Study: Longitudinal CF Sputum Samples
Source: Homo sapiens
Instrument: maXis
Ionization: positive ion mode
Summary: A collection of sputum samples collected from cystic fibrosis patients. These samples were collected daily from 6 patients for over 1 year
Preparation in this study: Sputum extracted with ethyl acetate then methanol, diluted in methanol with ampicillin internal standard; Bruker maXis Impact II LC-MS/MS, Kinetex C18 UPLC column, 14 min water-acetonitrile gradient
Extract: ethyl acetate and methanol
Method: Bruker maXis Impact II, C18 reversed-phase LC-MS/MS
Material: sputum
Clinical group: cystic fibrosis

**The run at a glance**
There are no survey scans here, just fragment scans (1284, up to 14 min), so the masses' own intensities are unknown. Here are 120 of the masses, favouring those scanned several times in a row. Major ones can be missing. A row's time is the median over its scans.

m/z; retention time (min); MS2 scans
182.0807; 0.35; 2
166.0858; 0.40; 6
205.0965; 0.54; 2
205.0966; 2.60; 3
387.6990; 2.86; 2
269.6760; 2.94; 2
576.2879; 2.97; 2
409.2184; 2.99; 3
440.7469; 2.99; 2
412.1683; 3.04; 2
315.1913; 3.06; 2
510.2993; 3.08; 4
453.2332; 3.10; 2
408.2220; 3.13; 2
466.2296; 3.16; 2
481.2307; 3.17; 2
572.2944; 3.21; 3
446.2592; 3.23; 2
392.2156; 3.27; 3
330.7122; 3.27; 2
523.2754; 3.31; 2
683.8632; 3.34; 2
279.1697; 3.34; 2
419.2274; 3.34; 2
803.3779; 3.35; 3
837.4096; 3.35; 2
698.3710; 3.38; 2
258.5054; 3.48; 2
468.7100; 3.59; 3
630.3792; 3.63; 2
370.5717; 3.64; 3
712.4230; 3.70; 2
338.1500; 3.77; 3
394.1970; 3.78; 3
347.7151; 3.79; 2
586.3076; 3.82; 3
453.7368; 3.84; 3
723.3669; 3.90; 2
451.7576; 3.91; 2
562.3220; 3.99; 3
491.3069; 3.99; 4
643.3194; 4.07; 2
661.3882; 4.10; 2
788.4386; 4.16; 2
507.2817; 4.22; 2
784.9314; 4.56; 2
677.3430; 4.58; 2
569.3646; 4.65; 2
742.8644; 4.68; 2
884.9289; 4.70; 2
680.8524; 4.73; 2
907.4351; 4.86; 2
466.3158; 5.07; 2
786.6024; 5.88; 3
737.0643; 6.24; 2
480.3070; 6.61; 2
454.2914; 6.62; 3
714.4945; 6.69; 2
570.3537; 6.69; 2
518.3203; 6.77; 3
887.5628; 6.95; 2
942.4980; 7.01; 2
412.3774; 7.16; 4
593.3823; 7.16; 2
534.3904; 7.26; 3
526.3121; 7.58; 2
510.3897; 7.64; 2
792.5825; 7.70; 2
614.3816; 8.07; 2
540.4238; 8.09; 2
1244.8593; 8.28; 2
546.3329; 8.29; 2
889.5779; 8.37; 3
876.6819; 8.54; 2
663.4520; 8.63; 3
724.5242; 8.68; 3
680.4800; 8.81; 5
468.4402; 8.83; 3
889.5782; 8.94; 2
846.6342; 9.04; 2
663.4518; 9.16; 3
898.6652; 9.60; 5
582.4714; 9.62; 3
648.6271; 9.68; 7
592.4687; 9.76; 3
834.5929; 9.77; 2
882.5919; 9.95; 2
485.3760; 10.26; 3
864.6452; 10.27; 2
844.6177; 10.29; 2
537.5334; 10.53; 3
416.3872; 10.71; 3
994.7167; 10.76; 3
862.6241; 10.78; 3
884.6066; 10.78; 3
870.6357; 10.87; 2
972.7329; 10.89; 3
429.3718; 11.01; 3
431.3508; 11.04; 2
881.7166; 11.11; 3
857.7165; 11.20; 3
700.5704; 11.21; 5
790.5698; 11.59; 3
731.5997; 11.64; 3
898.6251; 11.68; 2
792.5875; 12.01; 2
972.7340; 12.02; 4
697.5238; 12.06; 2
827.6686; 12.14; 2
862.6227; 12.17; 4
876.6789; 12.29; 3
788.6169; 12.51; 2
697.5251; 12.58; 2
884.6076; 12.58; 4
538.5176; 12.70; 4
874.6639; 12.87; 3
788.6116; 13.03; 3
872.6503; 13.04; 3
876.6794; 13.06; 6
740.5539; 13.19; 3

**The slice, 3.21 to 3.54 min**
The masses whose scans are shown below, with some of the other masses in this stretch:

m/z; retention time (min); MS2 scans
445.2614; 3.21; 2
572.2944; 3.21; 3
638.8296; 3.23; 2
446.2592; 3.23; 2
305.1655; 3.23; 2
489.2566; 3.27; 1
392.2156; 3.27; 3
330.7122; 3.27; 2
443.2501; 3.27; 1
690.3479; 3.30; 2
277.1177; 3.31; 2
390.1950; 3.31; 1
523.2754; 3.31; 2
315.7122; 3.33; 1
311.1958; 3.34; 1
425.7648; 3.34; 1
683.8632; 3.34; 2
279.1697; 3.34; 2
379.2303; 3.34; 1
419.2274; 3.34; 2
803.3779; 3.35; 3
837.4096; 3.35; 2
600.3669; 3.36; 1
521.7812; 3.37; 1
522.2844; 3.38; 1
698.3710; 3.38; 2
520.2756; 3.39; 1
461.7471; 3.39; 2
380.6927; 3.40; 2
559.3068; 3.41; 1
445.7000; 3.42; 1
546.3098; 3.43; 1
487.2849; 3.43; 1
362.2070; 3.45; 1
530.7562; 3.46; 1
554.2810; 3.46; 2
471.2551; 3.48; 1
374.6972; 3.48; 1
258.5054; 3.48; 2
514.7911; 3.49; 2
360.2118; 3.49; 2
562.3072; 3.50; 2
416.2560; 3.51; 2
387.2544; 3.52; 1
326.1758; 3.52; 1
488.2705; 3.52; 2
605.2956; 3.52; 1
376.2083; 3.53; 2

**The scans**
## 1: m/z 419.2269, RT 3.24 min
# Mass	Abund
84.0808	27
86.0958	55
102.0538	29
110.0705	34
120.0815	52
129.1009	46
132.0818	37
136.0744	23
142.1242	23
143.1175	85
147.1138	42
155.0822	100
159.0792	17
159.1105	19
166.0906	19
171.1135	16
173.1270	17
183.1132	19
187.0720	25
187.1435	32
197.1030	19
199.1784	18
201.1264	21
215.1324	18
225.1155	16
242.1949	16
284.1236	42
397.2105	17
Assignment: Low-mass fragments fit 143.1175 C7H15N2O+, 110.0705 C5H8N3+, 86.0958 C5H12N+, 84.0808 C5H10N+.

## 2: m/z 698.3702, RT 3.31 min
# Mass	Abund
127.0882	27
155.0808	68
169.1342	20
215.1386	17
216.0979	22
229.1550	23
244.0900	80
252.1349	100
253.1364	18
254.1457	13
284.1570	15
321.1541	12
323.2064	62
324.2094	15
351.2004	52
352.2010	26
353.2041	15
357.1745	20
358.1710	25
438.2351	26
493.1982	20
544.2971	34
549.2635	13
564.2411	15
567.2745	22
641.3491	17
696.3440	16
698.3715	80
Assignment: Ion formula probably C31H52N7O11+. A better scan would help confirm this. Confidence 0.74.

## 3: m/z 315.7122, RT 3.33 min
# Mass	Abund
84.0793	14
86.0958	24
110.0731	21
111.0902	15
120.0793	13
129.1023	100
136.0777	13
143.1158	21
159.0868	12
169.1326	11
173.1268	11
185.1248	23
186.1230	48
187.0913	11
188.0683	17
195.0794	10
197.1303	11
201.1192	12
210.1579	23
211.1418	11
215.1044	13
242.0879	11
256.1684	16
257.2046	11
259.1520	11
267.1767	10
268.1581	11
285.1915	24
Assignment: Low-mass fragments fit 86.0958 C5H12N+.

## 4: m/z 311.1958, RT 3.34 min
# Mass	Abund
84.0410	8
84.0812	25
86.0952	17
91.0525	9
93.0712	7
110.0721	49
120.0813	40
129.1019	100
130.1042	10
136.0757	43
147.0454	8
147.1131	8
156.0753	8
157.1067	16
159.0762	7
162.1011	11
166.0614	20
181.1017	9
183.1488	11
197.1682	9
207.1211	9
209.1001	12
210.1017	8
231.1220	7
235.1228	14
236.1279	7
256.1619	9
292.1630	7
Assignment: C16H27N2O4+; most likely C16H26N2O4 as [M+H]+. No structure assigned. Confidence 0.77.

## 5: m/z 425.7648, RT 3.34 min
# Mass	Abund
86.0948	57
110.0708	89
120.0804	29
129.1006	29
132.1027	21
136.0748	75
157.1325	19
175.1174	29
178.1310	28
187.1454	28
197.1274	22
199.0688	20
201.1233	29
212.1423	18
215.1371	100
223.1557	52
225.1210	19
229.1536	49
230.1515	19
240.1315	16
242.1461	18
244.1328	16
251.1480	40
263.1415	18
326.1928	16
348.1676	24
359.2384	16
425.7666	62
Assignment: Low-mass fragments fit 120.0804 C8H10N+, 110.0708 C5H8N3+.

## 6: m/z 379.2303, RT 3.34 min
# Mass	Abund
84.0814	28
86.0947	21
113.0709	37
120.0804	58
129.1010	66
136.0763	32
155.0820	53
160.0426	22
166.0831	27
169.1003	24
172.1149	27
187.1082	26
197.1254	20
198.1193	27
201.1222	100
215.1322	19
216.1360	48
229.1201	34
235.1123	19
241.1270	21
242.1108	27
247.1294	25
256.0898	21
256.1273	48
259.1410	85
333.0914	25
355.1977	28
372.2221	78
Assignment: Low-mass fragments fit 169.1003 C13H13+, 120.0804 C8H10N+, 113.0709 C5H9N2O+.

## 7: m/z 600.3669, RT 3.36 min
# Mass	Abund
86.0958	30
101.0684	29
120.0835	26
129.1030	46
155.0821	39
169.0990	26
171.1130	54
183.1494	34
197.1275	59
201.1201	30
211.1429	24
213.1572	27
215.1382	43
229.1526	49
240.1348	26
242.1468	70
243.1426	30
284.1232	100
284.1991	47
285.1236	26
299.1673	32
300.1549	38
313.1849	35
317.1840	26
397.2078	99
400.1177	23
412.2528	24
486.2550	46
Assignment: Low-mass fragments fit 86.0958 C5H12N+.

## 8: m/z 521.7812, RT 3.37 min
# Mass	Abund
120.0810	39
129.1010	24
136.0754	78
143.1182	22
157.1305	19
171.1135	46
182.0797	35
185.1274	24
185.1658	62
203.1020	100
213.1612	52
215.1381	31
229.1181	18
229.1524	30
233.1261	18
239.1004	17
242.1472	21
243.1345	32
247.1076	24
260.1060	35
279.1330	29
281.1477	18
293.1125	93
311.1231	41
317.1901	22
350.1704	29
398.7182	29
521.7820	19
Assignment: Low-mass fragments fit 143.1182 C7H15N2O+, 136.0754 C8H10NO+, 120.0810 C8H10N+.

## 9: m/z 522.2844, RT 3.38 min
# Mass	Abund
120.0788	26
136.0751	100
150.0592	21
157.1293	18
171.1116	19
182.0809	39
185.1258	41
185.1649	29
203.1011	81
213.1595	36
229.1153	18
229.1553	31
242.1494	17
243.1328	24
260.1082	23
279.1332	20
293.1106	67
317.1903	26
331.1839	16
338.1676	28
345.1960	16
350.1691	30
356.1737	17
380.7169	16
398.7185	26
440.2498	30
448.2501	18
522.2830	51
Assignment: Low-mass fragments fit 136.0751 C8H10NO+.

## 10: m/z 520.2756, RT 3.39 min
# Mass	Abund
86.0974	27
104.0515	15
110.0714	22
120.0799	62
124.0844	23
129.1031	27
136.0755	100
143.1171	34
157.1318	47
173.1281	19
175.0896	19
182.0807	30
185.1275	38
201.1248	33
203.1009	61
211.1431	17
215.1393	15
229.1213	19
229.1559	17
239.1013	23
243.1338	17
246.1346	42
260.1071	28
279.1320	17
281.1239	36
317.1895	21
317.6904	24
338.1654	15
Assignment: Ion formula probably C25H38N5O7+. A better scan would help confirm this. Confidence 0.70.

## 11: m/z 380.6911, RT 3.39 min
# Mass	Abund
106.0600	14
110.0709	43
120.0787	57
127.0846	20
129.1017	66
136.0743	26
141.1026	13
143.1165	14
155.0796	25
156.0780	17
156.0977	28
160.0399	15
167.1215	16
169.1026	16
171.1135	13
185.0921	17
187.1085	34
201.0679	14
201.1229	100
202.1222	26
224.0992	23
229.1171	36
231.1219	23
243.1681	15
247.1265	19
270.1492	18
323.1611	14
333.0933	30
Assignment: Low-mass fragments fit 129.1017 C6H13N2O+, 110.0709 C5H8N3+.

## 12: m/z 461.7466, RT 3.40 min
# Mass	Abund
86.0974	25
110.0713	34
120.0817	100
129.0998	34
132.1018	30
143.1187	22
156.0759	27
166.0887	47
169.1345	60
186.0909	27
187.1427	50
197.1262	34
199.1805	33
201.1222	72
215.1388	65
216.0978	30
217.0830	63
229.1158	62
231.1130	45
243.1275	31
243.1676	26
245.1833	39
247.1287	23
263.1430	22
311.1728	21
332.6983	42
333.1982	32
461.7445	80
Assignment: Low-mass fragments fit 156.0759 C6H10N3O2+, 132.1018 C6H14NO2+, 110.0713 C5H8N3+.

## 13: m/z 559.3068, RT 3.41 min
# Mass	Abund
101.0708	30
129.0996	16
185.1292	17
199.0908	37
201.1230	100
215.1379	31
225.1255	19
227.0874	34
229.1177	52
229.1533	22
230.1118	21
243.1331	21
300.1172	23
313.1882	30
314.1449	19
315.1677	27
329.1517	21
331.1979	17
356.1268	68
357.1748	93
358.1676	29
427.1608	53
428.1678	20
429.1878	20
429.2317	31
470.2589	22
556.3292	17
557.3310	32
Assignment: Ion formula probably C24H43N6O9+. A better scan would help confirm this. Confidence 0.73.

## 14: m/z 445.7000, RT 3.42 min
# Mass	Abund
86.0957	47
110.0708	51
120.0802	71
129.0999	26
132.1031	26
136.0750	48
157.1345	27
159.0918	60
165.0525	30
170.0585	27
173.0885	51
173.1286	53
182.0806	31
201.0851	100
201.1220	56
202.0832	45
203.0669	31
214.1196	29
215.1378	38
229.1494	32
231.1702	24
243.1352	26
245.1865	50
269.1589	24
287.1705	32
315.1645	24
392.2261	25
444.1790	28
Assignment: Low-mass fragments fit 159.0918 C10H11N2+, 136.0750 C8H10NO+, 120.0802 C8H10N+, 110.0708 C5H8N3+, 86.0957 C5H12N+.

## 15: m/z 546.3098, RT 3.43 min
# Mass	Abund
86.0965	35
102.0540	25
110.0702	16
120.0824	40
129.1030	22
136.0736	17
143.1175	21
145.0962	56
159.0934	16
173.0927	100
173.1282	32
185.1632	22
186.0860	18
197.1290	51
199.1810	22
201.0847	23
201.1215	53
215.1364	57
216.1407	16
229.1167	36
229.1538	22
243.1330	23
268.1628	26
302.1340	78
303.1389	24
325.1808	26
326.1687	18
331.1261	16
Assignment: Low-mass fragments fit 173.1282 C8H17N2O2+, 145.0962 C6H13N2O2+, 143.1175 C7H15N2O+, 86.0965 C5H12N+.

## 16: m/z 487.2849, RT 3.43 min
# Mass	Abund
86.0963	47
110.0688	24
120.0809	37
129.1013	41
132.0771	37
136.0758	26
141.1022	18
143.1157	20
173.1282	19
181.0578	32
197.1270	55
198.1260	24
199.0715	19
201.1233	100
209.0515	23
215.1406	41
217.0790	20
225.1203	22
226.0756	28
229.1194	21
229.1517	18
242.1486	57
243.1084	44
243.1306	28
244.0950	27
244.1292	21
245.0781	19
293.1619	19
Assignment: Low-mass fragments fit 173.1282 C8H17N2O2+, 141.1022 C7H13N2O+, 136.0758 C8H10NO+, 120.0809 C8H10N+, 86.0963 C5H12N+.

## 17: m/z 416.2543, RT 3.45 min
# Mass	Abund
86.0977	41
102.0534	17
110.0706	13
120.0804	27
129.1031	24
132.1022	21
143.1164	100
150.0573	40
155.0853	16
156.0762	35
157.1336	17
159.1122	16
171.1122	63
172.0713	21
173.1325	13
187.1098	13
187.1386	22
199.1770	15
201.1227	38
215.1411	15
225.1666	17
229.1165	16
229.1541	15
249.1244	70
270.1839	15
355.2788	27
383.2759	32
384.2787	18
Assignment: Low-mass fragments fit 172.0713 C6H10N3O3+, 171.1122 C8H15N2O2+, 157.1336 C8H17N2O+, 156.0762 C6H10N3O2+, 120.0804 C8H10N+.

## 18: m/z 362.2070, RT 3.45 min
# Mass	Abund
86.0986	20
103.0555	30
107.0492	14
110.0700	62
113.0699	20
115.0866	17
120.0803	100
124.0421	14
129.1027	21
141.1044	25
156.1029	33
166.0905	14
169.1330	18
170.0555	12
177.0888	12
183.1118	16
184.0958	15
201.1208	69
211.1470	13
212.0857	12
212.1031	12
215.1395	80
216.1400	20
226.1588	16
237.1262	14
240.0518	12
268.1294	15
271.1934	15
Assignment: Composition C19H28N3O4+; not identified further. A better scan would help confirm this. Confidence 0.95.

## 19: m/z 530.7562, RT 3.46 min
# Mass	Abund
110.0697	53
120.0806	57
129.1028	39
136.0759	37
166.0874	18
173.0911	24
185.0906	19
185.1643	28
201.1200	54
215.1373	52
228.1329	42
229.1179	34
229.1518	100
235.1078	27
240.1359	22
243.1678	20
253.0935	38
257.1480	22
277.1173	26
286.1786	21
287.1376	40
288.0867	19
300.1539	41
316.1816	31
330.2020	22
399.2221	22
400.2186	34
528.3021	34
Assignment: Low-mass fragments fit 173.0911 C7H13N2O3+, 136.0759 C8H10NO+, 120.0806 C8H10N+.

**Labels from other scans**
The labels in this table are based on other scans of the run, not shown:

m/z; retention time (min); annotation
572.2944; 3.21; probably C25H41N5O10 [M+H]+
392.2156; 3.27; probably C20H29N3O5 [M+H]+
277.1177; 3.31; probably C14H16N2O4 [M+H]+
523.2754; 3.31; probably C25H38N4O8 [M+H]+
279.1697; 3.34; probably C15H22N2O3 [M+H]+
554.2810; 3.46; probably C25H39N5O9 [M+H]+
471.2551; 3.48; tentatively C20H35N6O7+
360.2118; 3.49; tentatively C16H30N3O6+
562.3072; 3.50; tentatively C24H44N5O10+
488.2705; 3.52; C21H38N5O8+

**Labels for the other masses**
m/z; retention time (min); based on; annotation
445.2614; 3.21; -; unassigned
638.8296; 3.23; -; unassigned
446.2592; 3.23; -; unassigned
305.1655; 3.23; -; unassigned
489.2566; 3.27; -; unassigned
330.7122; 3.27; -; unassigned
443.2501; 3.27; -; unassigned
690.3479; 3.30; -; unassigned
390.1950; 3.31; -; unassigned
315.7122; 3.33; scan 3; unassigned
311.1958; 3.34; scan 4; probably C16H26N2O4 [M+H]+
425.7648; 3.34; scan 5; unassigned
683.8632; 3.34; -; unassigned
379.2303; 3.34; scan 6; unassigned
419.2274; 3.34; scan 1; unassigned
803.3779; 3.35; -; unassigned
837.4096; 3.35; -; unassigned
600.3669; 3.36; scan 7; unassigned
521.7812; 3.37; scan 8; unassigned
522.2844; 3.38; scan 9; unassigned
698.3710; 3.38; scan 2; tentatively C31H52N7O11+
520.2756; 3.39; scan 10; tentatively C25H38N5O7+
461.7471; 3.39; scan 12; unassigned
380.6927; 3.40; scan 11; unassigned
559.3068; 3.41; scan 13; tentatively C24H43N6O9+
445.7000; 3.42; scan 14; unassigned
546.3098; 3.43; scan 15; unassigned
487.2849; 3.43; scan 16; unassigned
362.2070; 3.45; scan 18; probably C19H28N3O4+
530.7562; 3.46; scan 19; unassigned
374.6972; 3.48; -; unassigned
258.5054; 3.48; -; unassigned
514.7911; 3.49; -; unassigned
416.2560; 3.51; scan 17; unassigned
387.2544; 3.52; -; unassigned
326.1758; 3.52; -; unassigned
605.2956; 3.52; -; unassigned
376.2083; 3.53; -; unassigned